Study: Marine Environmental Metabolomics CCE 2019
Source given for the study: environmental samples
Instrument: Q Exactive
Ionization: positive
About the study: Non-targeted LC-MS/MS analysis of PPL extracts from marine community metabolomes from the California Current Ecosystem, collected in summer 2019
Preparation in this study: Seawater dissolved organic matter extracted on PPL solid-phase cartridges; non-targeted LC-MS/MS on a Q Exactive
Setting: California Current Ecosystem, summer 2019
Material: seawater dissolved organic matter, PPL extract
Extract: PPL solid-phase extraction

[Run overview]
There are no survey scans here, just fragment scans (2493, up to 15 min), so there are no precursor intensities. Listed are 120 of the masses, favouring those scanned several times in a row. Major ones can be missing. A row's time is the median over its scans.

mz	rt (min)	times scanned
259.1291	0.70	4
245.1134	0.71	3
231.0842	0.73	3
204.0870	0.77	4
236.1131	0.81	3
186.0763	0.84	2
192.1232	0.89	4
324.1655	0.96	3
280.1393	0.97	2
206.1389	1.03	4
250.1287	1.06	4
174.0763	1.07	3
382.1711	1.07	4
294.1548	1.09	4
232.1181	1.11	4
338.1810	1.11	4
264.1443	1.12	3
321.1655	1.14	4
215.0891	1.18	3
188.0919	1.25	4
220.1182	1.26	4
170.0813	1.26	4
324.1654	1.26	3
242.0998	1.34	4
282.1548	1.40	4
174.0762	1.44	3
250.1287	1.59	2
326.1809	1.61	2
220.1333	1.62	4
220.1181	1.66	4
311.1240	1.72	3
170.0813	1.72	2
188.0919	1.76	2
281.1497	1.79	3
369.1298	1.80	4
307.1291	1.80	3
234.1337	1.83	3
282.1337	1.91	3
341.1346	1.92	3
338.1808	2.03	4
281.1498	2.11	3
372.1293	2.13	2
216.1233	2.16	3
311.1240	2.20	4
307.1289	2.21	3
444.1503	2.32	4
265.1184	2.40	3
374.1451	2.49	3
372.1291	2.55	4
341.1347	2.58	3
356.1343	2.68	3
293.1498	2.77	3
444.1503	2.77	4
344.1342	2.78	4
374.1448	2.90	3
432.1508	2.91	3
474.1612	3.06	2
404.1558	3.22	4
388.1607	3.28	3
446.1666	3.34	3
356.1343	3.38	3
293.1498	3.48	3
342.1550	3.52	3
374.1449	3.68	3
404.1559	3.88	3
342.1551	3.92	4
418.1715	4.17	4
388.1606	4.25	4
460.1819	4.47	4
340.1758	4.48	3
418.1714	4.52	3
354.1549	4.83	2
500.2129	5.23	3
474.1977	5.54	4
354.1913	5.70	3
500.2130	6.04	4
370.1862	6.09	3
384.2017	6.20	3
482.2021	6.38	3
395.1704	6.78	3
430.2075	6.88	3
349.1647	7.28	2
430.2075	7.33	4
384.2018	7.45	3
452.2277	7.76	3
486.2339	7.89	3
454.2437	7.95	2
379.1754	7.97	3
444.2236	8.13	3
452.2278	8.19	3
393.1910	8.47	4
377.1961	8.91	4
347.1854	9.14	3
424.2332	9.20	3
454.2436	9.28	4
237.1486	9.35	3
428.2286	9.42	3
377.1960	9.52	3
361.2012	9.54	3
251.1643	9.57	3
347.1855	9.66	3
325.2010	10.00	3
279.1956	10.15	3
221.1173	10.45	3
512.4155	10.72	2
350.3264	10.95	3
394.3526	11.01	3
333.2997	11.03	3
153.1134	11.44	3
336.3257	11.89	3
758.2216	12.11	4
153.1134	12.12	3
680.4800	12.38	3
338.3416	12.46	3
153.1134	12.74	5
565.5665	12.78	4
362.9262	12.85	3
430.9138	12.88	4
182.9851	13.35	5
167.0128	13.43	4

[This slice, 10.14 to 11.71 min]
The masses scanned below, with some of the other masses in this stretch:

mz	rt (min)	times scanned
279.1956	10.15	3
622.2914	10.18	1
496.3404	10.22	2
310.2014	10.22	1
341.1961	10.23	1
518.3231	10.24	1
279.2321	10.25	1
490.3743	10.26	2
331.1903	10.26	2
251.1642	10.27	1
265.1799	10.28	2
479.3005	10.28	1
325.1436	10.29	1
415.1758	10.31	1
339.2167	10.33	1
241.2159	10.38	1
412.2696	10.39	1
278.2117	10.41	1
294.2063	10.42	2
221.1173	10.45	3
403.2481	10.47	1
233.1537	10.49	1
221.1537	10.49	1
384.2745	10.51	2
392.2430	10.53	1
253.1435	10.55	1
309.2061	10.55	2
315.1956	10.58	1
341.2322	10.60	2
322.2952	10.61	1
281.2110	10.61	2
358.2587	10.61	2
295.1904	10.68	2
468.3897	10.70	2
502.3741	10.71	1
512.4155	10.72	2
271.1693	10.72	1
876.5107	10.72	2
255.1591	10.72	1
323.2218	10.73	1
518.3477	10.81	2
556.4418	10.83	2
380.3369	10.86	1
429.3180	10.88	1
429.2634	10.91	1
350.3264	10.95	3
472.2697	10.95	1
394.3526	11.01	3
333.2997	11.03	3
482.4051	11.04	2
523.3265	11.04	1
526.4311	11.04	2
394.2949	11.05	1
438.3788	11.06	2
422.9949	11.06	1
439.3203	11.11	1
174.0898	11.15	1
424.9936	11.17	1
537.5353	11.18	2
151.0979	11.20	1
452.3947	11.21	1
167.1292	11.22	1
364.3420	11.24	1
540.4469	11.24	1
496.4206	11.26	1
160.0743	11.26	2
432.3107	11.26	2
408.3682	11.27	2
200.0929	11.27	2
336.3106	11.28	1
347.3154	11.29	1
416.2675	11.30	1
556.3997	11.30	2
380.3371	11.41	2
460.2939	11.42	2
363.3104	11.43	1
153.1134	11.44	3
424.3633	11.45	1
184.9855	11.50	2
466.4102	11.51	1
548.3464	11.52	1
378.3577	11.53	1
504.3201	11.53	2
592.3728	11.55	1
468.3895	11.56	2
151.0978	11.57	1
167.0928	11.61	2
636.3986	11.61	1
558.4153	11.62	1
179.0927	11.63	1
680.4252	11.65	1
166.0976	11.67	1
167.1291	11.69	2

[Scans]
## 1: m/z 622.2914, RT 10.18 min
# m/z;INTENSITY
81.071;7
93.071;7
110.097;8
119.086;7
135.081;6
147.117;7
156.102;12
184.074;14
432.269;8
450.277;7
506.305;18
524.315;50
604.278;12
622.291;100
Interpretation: Losses from the precursor: H3PO4 to 524.315. Small ions: 156.102 C8H14NO2+, 147.117 C11H15+, 135.081 C9H11O+, 119.086 C9H11+, 110.097 C7H12N+, 93.071 C7H9+, 81.071 C6H9+. Formula candidates: C35H45NO7P+, score 0.15. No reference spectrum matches.

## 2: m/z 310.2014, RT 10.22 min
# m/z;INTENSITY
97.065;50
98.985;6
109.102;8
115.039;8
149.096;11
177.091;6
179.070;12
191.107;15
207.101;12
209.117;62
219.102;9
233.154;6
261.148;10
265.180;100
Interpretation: Ion C17H28NO4+, likely [M+NH4]+ of C17H24O4; structure open. Confidence 0.84.
Peaks: m/z 97.065 C6H9O+; m/z 109.102 C8H13+; m/z 115.039 C5H7O3+ (loss of C12H21NO); m/z 149.096 C10H13O+ (loss of C7H15NO3); m/z 177.091 C11H13O2+ (loss of C6H15NO2); m/z 179.070 C10H11O3+ (loss of C7H17NO); m/z 191.107 C12H15O2+ (loss of C5H13NO2); m/z 209.117 C12H17O3+ (loss of C5H11NO); m/z 233.154 C15H21O2+ (loss of C2H7NO2); m/z 265.180 C16H25O3+ (loss of CH3NO)

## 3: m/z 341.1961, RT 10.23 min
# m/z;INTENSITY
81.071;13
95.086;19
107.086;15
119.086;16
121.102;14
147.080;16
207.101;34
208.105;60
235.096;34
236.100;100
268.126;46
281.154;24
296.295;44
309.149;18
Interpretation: Ion formula C18H29O6+; adduct and structure open. This ion alone may not settle the call.

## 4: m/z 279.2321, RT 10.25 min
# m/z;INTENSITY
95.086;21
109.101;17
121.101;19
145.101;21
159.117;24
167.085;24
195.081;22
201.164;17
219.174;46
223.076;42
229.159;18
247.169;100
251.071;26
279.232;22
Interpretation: Ion formula C18H31O2+; adduct and structure open. This scan alone may not settle the call.

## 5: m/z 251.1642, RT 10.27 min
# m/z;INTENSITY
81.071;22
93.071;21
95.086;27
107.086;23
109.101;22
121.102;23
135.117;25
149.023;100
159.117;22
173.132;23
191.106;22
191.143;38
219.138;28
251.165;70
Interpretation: Ion C15H23O3+, likely [M+H]+ of C15H22O3; structure open. Confidence 0.83.
Peaks: m/z 81.071 C6H9+ (loss of C9H14O3); m/z 93.071 C7H9+ (loss of C8H14O3); m/z 95.086 C7H11+ (loss of C8H12O3); m/z 107.086 C8H11+ (loss of C7H12O3); m/z 109.101 C8H13+ (loss of C7H10O3); m/z 121.102 C9H13+ (loss of C6H10O3); m/z 135.117 C10H15+ (loss of C5H8O3); m/z 159.117 C12H15+ (loss of C3H8O3); m/z 173.132 C13H17+ (loss of C2H6O3); m/z 191.143 C13H19O+ (loss of C2H4O2); m/z 219.138 C14H19O2+ (loss of CH4O); m/z 251.165 C15H23O3+ precursor

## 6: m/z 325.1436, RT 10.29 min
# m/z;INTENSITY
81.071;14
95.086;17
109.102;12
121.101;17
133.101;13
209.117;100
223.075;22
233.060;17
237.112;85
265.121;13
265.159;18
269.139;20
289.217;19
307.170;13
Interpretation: Ion C20H21O4+, likely [M+H]+ of C20H20O4; structure open. Confidence 0.80.
Peaks: m/z 81.071 C6H9+; m/z 95.086 C7H11+; m/z 109.102 C8H13+; m/z 121.101 C9H13+; m/z 133.101 C10H13+ (loss of C10H8O4); m/z 209.117 C12H17O3+ (loss of C8H4O); m/z 223.075 C15H11O2+ (loss of C5H10O2)

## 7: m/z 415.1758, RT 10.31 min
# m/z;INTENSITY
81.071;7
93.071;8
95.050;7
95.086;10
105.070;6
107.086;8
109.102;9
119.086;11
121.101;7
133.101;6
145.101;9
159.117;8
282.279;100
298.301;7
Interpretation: Ion formula probably C23H27O7+. This scan alone may not settle the call. Much of the strong signal is not assigned to this ion.

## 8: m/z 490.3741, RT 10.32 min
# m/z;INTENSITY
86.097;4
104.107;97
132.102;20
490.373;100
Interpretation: Likely LDGCC 16:0, CCCCCCCCCCCCCCCC(=O)OCC(O)COC(OCC[N+](C)(C)C)C(=O)[O-] or a close isomer (C26H51NO7, [M+H]+). Confidence 0.83.
Peaks: m/z 104.107 C5H14NO+; m/z 132.102 C6H14NO2+; m/z 490.373 C26H52NO7+ precursor

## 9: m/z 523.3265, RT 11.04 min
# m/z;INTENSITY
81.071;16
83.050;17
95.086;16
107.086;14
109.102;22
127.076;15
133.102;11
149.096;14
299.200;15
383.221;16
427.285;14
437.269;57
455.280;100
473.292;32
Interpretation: Ion C29H47O8+, likely [M+H]+ of C29H46O8; structure open. Confidence 0.84.
Peaks: m/z 81.071 C6H9+; m/z 83.050 C5H7O+; m/z 95.086 C7H11+; m/z 107.086 C8H11+; m/z 109.102 C8H13+; m/z 127.076 C7H11O2+; m/z 133.102 C10H13+; m/z 149.096 C10H13O+; m/z 427.285 C27H39O4+; m/z 437.269 C28H37O4+; m/z 455.280 C28H39O5+; m/z 473.292 C28H41O6+

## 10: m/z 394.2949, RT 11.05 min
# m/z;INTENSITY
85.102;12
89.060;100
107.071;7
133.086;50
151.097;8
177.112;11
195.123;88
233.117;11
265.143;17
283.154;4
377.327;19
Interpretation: Ion formula probably C23H40NO4+. Confidence 0.55.
Peaks: m/z 85.102 C6H13+; m/z 107.071 C4H11O3+; m/z 151.097 C6H15O4+; m/z 265.143 C15H21O4+ (loss of C8H19N)

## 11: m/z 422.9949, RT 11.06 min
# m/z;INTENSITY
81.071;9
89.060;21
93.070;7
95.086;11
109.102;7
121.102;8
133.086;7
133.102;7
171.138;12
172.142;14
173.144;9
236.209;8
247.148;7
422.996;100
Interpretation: Small ions: 171.138 C10H19O2+, 133.102 C10H13+, 133.086 C6H13O3+, 121.102 C9H13+, 109.102 C8H13+, 95.086 C7H11+, 93.070 C7H9+, 89.060 C4H9O2+, 81.071 C6H9+. Formula: undetermined. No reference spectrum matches.

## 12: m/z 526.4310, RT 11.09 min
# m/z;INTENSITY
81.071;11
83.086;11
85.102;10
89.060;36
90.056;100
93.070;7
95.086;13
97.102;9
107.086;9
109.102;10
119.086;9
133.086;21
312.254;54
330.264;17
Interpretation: Ion formula C27H60NO8+; adduct and structure open. Confidence 0.96. Likely class: Organooxygen compounds. This scan alone may not settle the call.
Peaks: m/z 81.071 C6H9+; m/z 83.086 C6H11+; m/z 85.102 C6H13+; m/z 93.070 C7H9+; m/z 95.086 C7H11+; m/z 97.102 C7H13+; m/z 107.086 C8H11+; m/z 109.102 C8H13+; m/z 119.086 C9H11+

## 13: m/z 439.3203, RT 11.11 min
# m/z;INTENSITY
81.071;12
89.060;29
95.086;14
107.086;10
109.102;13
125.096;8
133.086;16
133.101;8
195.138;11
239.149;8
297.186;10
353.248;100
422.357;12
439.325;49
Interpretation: Ion formula probably C29H43O3+. Confidence 0.65.
Peaks: m/z 81.071 C6H9+; m/z 95.086 C7H11+; m/z 107.086 C8H11+; m/z 109.102 C8H13+; m/z 125.096 C8H13O+; m/z 133.101 C10H13+; m/z 195.138 C12H19O2+; m/z 297.186 C20H25O2+ (loss of C9H18O); m/z 353.248 C24H33O2+ (loss of C5H10O); m/z 439.325 C29H43O3+ precursor

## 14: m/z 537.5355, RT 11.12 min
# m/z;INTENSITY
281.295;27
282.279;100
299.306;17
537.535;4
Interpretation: Likely N-[2-(hexadecanoylamino)ethyl]hexadecanamide, CCCCCCCCCCCCCCCC(=O)NCCNC(=O)CCCCCCCCCCCCCCC or a close isomer (C34H68N2O2, [M+H]+). Confidence 0.73. Likely class: Fatty Acyls.
Peaks: m/z 281.295 C18H37N2+; m/z 282.279 C18H36NO+; m/z 299.306 C18H39N2O+; m/z 537.535 C34H69N2O2+ precursor

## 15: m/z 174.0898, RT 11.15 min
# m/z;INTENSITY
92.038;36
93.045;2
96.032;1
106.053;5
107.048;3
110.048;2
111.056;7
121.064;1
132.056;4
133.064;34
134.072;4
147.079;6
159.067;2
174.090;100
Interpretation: Losses from the precursor: HCN to 147.079. Small ions: 134.072 C7H8N3+, 132.056 C7H6N3+. Formula: undetermined. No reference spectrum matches.

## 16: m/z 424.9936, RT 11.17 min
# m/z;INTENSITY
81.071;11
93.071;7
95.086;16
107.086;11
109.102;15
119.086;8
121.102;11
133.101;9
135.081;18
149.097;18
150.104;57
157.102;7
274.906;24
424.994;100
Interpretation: Small ions: 157.102 C12H13+, 149.097 C10H13O+, 133.101 C10H13+, 121.102 C9H13+, 119.086 C9H11+, 109.102 C8H13+, 107.086 C8H11+, 95.086 C7H11+, 93.071 C7H9+, 81.071 C6H9+. Formula: undetermined. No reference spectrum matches.

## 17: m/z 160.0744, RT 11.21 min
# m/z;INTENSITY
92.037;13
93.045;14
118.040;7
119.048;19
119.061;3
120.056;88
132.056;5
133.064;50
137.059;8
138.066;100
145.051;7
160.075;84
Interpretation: Losses from the precursor: HCN to 133.064. Small ions: 132.056 C7H6N3+, 120.056 C6H6N3+, 118.040 C6H4N3+, 93.045 C5H5N2+. Formula: undetermined. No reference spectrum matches.

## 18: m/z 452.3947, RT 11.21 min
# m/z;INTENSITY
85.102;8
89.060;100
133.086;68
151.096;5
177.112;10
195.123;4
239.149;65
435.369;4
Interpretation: Likely CCCCCCCCCCCCCCOCCOCCOCCOCCOCCO or a close isomer (C24H50O6, [M+NH4]+). Confidence 0.74. Likely class: Organooxygen compounds.
Peaks: m/z 85.102 C6H13+; m/z 151.096 C6H15O4+; m/z 239.149 C10H23O6+

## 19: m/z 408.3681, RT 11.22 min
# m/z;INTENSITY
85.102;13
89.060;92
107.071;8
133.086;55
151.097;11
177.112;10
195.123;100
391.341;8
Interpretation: Tentatively 2-[2-[2-(2-tetradecoxyethoxy)ethoxy]ethoxy]ethanol, CCCCCCCCCCCCCCOCCOCCOCCOCCO or a related isomer (C22H46O5, [M+NH4]+). Confidence 0.64. Likely class: Organooxygen compounds.
Peaks: m/z 85.102 C6H13+; m/z 107.071 C4H11O3+; m/z 151.097 C6H15O4+; m/z 195.123 C8H19O5+

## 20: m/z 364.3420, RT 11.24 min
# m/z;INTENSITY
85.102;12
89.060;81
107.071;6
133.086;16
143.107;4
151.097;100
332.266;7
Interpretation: Tentatively 2-[2-(2-tetradecoxyethoxy)ethoxy]ethanol, CCCCCCCCCCCCCCOCCOCCOCCO or a related isomer (C20H42O4, [M+NH4]+). Confidence 0.61. Likely class: Organooxygen compounds.
Peaks: m/z 85.102 C6H13+; m/z 107.071 C4H11O3+; m/z 151.097 C6H15O4+

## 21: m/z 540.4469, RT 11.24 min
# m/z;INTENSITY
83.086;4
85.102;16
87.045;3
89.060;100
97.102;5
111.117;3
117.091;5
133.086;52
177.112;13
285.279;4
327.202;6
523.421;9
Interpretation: Tentatively CCCCCCCCCCCCCCOCCOCCOCCOCCOCCOCCOCCO or a related isomer (C28H58O8, [M+NH4]+). Confidence 0.53. Likely class: Organooxygen compounds.
Peaks: m/z 83.086 C6H11+; m/z 85.102 C6H13+; m/z 97.102 C7H13+; m/z 117.091 C6H13O2+; m/z 327.202 C14H31O8+; m/z 523.421 C28H59O8+ (loss of NH3)

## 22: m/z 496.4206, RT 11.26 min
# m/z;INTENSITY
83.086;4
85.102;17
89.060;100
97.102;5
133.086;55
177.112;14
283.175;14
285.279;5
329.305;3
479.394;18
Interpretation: Tentatively 3,6,9,12,15,18-Hexaoxadotriacontan-1-ol, CCCCCCCCCCCCCCOCCOCCOCCOCCOCCOCCO or a related isomer (C26H54O7, [M+NH4]+). Confidence 0.59. Likely class: Organooxygen compounds.
Peaks: m/z 83.086 C6H11+; m/z 85.102 C6H13+; m/z 97.102 C7H13+; m/z 283.175 C12H27O7+; m/z 479.394 C26H55O7+ (loss of NH3)

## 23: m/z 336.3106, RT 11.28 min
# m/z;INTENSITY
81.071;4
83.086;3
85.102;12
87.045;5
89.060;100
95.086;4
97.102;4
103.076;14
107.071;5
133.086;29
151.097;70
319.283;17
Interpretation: Likely Triethylene Glycol Monododecyl Ether, CCCCCCCCCCCCOCCOCCOCCO or a close isomer (C18H38O4, [M+NH4]+). Confidence 0.71. Likely class: Organooxygen compounds.
Peaks: m/z 85.102 C6H13+; m/z 87.045 C4H7O2+; m/z 97.102 C7H13+; m/z 103.076 C5H11O2+; m/z 107.071 C4H11O3+; m/z 151.097 C6H15O4+ (loss of C12H27N)

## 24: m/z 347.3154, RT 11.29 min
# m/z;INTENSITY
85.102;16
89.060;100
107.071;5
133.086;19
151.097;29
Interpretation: Comes out with scan 20, and together they fit one molecule, C20H42O4, as [M+NH4]+ there and [M+H]+ here. Likely 2-[2-(2-tetradecoxyethoxy)ethoxy]ethanol, CCCCCCCCCCCCCCOCCOCCOCCO or a close isomer (C20H42O4, [M+H]+). Confidence 0.72. Likely class: Organooxygen compounds.
Peaks: m/z 85.102 C6H13+; m/z 107.071 C4H11O3+; m/z 151.097 C6H15O4+ (loss of C14H28)

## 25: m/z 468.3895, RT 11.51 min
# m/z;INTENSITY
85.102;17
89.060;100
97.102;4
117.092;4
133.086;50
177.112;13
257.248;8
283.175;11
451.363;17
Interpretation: Ion C24H54NO7+, likely [M+NH4]+ of C24H50O7; structure open. Confidence 0.82. Likely class: Organooxygen compounds.
Structure candidates for C24H50O7 [M+NH4]+, most likely first: Hexaethylene glycol monododecyl ether, CCCCCCCCCCCCOCCOCCOCCOCCOCCOCCO (0.38); CCCCCCCCCCC(C)OCCOCCOCCOCCOCCOCCO (in silico) (0.05); other (0.57)
Peaks: m/z 85.102 C6H13+; m/z 117.092 C6H13O2+; m/z 257.248 C16H33O2+; m/z 283.175 C12H27O7+ (loss of C12H27N); m/z 451.363 C24H51O7+ (loss of NH3)

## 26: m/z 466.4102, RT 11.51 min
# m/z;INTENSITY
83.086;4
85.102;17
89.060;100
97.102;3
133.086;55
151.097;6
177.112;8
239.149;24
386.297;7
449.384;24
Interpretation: Tentatively CCCCCCCCCCCCCCCOCCOCCOCCOCCOCCO or a related isomer (C25H52O6, [M+NH4]+). Confidence 0.53. Likely class: Organooxygen compounds.
Peaks: m/z 83.086 C6H11+; m/z 85.102 C6H13+; m/z 151.097 C6H15O4+; m/z 239.149 C10H23O6+; m/z 449.384 C25H53O6+ (loss of NH3)

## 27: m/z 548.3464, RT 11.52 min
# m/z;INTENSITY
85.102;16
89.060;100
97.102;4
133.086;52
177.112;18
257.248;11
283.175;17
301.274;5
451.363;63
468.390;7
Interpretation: Tentatively CCCCCCCCCCCCOCCOCCOCCOCCOCCOCCOS(=O)(=O)O or a related isomer (C24H50O10S, [M+NH4]+). Confidence 0.70. Likely class: Organic sulfuric acids and derivatives.
Peaks: m/z 85.102 C6H13+; m/z 89.060 C4H9O2+; m/z 133.086 C6H13O3+; m/z 177.112 C8H17O4+; m/z 257.248 C16H33O2+; m/z 283.175 C12H27O7+; m/z 301.274 C18H37O3+; m/z 451.363 C24H51O7+ (loss of H3NO3S)

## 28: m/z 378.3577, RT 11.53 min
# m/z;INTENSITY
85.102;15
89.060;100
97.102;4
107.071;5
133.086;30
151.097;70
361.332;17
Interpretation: Tentatively 2-[2-(2-pentadecoxyethoxy)ethoxy]ethanol, CCCCCCCCCCCCCCCOCCOCCOCCO or a related isomer (C21H44O4, [M+NH4]+). Confidence 0.66. Likely class: Organooxygen compounds.
Peaks: m/z 85.102 C6H13+; m/z 107.071 C4H11O3+; m/z 151.097 C6H15O4+; m/z 361.332 C21H45O4+ (loss of NH3)

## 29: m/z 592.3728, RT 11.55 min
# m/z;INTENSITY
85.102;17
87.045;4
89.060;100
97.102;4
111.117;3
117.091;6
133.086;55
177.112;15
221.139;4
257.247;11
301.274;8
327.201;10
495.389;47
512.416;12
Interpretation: Tentatively CCCCCCCCCCCCOCCOCCOCCOCCOCCOCCOCCOS(=O)(=O)O or a related isomer (C26H54O11S, [M+NH4]+). Confidence 0.57. Likely class: Organic sulfuric acids and derivatives.
Peaks: m/z 85.102 C6H13+; m/z 87.045 C4H7O2+; m/z 89.060 C4H9O2+; m/z 97.102 C7H13+; m/z 117.091 C6H13O2+; m/z 133.086 C6H13O3+; m/z 177.112 C8H17O4+; m/z 221.139 C10H21O5+; m/z 301.274 C18H37O3+; m/z 327.201 C14H31O8+; m/z 495.389 C26H55O8+ (loss of H3NO3S)

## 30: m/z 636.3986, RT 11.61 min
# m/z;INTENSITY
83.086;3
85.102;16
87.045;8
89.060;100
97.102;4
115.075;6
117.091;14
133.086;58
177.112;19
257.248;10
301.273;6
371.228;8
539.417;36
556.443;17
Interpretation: Likely CCCCCCCCCCCCOCCOCCOCCOCCOCCOCCOCCOCCOS(=O)(=O)O or a close isomer (C28H58O12S, [M+NH4]+). Confidence 0.72. Likely class: Organic sulfuric acids and derivatives.
Peaks: m/z 85.102 C6H13+; m/z 87.045 C4H7O2+; m/z 89.060 C4H9O2+; m/z 97.102 C7H13+; m/z 115.075 C6H11O2+; m/z 117.091 C6H13O2+; m/z 133.086 C6H13O3+; m/z 177.112 C8H17O4+; m/z 257.248 C16H33O2+; m/z 371.228 C16H35O9+; m/z 539.417 C28H59O9+ (loss of H3NO3S)

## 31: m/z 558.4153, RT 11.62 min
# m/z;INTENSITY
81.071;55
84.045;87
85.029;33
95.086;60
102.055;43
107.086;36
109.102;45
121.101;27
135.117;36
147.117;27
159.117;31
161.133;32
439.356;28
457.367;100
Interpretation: Ion formula C34H56NO5+; adduct and structure open. Confidence 0.96.
Peaks: m/z 81.071 C6H9+; m/z 84.045 C4H6NO+; m/z 85.029 C4H5O2+; m/z 95.086 C7H11+; m/z 102.055 C4H8NO2+; m/z 107.086 C8H11+; m/z 109.102 C8H13+; m/z 121.101 C9H13+; m/z 135.117 C10H15+; m/z 147.117 C11H15+; m/z 159.117 C12H15+; m/z 161.133 C12H17+

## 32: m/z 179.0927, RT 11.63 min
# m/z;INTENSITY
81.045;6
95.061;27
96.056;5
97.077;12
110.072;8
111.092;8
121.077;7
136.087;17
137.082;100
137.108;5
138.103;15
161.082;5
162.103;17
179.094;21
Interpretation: Ion C8H11N4O+, likely [M+H]+ of C8H10N4O; structure open. Confidence 0.76.
Structure candidates for C8H10N4O [M+H]+, most likely first: CC(=O)Nc1c(C#N)c(C)nn1C (in silico) (0.11); other (0.89)
Peaks: m/z 81.045 C4H5N2+ (loss of C4H6N2O); m/z 95.061 C5H7N2+ (loss of C3H4N2O); m/z 96.056 C4H6N3+ (loss of C4H5NO); m/z 97.077 C5H9N2+ (loss of C3H2N2O); m/z 110.072 C5H8N3+ (loss of C3H3NO); m/z 111.092 C6H11N2+ (loss of C2N2O); m/z 121.077 C7H9N2+ (loss of CH2N2O); m/z 136.087 C7H10N3+ (loss of HNCO); m/z 137.082 C6H9N4+ (loss of C2H2O); m/z 161.082 C8H9N4+ (loss of H2O); m/z 179.094 C8H11N4O+ precursor

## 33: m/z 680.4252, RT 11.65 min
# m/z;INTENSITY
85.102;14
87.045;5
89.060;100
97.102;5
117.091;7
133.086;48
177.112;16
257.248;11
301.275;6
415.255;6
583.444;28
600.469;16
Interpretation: Tentatively CCCCCCCCCCCCOCCOCCOCCOCCOCCOCCOCCOCCOCCOS(=O)(=O)O or a related isomer (C30H62O13S, [M+NH4]+). Confidence 0.54. Likely class: Organic sulfuric acids and derivatives.
Peaks: m/z 85.102 C6H13+; m/z 87.045 C4H7O2+; m/z 89.060 C4H9O2+; m/z 97.102 C7H13+; m/z 117.091 C6H13O2+; m/z 133.086 C6H13O3+; m/z 177.112 C8H17O4+; m/z 257.248 C16H33O2+; m/z 301.275 C18H37O3+; m/z 415.255 C18H39O10+; m/z 583.444 C30H63O10+ (loss of H3NO3S)

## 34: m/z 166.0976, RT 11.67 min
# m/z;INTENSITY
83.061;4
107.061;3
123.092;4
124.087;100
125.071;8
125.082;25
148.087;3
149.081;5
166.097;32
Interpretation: Ion C8H12N3O+, likely [M+H]+ of C8H11N3O; structure open. Confidence 0.89.
Structure candidates for C8H11N3O [M+H]+, most likely first: N-(2,5-dimethylpyrimidin-4-yl)acetamide, CC(=O)Nc1nc(C)ncc1C (in silico) (0.09); CC(=O)Nc1cnc(C)nc1C (in silico) (0.04); CC(=O)Nc1nc(C)cnc1C (in silico) (0.04); other (0.83)
Peaks: m/z 83.061 C4H7N2+ (loss of C4H5NO); m/z 124.087 C6H10N3+ (loss of C2H2O); m/z 125.071 C6H9N2O+ (loss of C2H3N); m/z 166.097 C8H12N3O+ precursor

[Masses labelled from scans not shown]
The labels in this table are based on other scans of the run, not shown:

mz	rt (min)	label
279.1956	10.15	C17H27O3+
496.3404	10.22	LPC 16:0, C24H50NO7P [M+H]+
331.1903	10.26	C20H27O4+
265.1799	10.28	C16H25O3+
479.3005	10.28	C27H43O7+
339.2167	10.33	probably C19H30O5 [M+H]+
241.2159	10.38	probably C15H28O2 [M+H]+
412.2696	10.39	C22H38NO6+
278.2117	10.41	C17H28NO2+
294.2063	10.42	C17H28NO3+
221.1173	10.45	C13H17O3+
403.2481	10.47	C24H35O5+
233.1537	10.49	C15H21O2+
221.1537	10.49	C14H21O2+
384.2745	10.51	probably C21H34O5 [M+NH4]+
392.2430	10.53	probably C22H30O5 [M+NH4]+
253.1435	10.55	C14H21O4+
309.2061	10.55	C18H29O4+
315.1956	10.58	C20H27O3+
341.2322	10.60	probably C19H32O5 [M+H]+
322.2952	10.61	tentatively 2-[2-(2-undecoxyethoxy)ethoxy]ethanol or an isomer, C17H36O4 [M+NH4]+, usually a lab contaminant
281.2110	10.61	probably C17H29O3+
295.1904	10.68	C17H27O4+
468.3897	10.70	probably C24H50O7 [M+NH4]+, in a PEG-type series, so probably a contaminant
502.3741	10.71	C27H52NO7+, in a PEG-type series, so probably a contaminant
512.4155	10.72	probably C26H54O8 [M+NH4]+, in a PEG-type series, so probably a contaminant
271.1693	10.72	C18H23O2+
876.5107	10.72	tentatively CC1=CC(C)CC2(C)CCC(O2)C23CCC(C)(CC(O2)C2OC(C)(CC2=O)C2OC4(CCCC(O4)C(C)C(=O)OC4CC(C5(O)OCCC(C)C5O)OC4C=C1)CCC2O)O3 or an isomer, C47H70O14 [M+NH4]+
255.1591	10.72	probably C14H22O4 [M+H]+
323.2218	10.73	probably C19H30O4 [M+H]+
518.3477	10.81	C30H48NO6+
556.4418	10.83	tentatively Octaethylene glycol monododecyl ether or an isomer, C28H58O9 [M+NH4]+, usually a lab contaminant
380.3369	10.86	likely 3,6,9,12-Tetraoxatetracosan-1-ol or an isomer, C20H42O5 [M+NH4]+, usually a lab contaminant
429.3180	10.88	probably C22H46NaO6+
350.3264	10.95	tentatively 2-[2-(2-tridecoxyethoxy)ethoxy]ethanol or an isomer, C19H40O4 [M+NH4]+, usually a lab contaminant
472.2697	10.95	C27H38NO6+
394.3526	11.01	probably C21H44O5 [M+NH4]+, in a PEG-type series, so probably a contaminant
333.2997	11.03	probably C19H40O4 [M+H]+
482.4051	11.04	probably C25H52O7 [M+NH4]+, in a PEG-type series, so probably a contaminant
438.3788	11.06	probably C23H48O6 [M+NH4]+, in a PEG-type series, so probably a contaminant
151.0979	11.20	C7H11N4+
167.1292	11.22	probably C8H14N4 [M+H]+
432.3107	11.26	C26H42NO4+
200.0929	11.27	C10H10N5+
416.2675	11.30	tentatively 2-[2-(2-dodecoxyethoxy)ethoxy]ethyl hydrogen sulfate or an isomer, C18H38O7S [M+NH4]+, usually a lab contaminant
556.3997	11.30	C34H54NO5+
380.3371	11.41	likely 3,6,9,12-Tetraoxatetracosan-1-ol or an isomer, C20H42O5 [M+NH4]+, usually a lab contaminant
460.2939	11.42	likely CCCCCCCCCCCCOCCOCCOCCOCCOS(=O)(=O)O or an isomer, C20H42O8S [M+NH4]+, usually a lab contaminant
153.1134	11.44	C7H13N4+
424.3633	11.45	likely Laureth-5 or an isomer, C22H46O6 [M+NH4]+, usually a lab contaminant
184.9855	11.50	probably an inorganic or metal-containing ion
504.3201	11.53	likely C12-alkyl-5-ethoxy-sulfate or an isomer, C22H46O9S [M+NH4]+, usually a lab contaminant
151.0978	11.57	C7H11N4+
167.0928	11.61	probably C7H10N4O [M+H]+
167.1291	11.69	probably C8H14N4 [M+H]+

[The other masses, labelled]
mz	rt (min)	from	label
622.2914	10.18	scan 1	unassigned
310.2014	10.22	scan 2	probably C17H24O4 [M+NH4]+
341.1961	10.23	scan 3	probably C18H29O6+
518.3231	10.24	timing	probably [M+Na]+ of the molecule that gives 496.3404 (LPC 16:0)
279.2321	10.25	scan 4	probably C18H31O2+
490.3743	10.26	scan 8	likely LDGCC 16:0 or an isomer, C26H51NO7 [M+H]+
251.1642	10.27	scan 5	probably C15H22O3 [M+H]+
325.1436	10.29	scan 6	probably C20H20O4 [M+H]+
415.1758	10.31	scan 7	tentatively C23H27O7+ (the spectrum may be mixed)
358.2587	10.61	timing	probably [M+NH4]+ of the molecule that gives 341.2322 (C19H32O5)
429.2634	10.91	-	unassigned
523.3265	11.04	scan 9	probably C29H46O8 [M+H]+
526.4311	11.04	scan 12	probably C27H60NO8+, in a PEG-type series, so probably a contaminant
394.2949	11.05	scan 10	tentatively C23H40NO4+
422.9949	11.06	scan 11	unassigned
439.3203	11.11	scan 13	tentatively C29H43O3+
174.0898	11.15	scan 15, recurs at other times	unassigned (perhaps background, or a peak's tail)
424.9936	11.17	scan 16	unassigned
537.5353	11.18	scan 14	likely N-[2-(hexadecanoylamino)ethyl]hexadecanamide or an isomer, C34H68N2O2 [M+H]+, usually a lab contaminant
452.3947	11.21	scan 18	likely CCCCCCCCCCCCCCOCCOCCOCCOCCOCCO or an isomer, C24H50O6 [M+NH4]+, usually a lab contaminant
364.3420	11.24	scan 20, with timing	probably [M+NH4]+ of the molecule that gives 347.3154 (likely 2-[2-(2-tetradecoxyethoxy)ethoxy]ethanol or an isomer), usually a lab contaminant
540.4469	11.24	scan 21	tentatively CCCCCCCCCCCCCCOCCOCCOCCOCCOCCOCCOCCO or an isomer, C28H58O8 [M+NH4]+, usually a lab contaminant
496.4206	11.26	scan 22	tentatively 3,6,9,12,15,18-Hexaoxadotriacontan-1-ol or an isomer, C26H54O7 [M+NH4]+, usually a lab contaminant
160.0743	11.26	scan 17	unassigned
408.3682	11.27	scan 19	tentatively 2-[2-[2-(2-tetradecoxyethoxy)ethoxy]ethoxy]ethanol or an isomer, C22H46O5 [M+NH4]+, usually a lab contaminant
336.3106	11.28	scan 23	likely Triethylene Glycol Monododecyl Ether or an isomer, C18H38O4 [M+NH4]+, usually a lab contaminant
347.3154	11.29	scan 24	likely 2-[2-(2-tetradecoxyethoxy)ethoxy]ethanol or an isomer, C20H42O4 [M+H]+, usually a lab contaminant
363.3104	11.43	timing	probably [M+H]+ of the molecule that gives 380.3371 (likely 3,6,9,12-Tetraoxatetracosan-1-ol or an isomer), usually a lab contaminant
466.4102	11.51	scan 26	tentatively CCCCCCCCCCCCCCCOCCOCCOCCOCCOCCO or an isomer, C25H52O6 [M+NH4]+, usually a lab contaminant
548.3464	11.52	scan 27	tentatively CCCCCCCCCCCCOCCOCCOCCOCCOCCOCCOS(=O)(=O)O or an isomer, C24H50O10S [M+NH4]+, usually a lab contaminant
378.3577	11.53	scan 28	tentatively 2-[2-(2-pentadecoxyethoxy)ethoxy]ethanol or an isomer, C21H44O4 [M+NH4]+, usually a lab contaminant
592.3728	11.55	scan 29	tentatively CCCCCCCCCCCCOCCOCCOCCOCCOCCOCCOCCOS(=O)(=O)O or an isomer, C26H54O11S [M+NH4]+, usually a lab contaminant
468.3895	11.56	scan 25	probably C24H50O7 [M+NH4]+, in a PEG-type series, so probably a contaminant
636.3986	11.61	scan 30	likely CCCCCCCCCCCCOCCOCCOCCOCCOCCOCCOCCOCCOS(=O)(=O)O or an isomer, C28H58O12S [M+NH4]+, usually a lab contaminant
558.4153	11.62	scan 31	C34H56NO5+
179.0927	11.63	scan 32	probably C8H10N4O [M+H]+
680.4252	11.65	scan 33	tentatively CCCCCCCCCCCCOCCOCCOCCOCCOCCOCCOCCOCCOCCOS(=O)(=O)O or an isomer, C30H62O13S [M+NH4]+, usually a lab contaminant
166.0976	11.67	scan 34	probably C8H11N3O [M+H]+

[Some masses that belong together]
- At 10.22 min, 2 masses probably come from one molecule, LPC 16:0 (C24H50NO7P): 496.3404 [M+H]+ and 518.3231 [M+Na]+.
- At 10.60 min, 2 masses probably come from one molecule, C19H32O5: 341.2322 [M+H]+ and 358.2587 [M+NH4]+.
- At 11.29 min, 2 masses probably come from one molecule, likely 2-[2-(2-tetradecoxyethoxy)ethoxy]ethanol or an isomer (C20H42O4), usually a lab contaminant: 347.3154 [M+H]+ and 364.3420 [M+NH4]+.
- At 11.41 min, 2 masses probably come from one molecule, likely 3,6,9,12-Tetraoxatetracosan-1-ol or an isomer (C20H42O5), usually a lab contaminant: 380.3371 [M+NH4]+ and 363.3104 [M+H]+.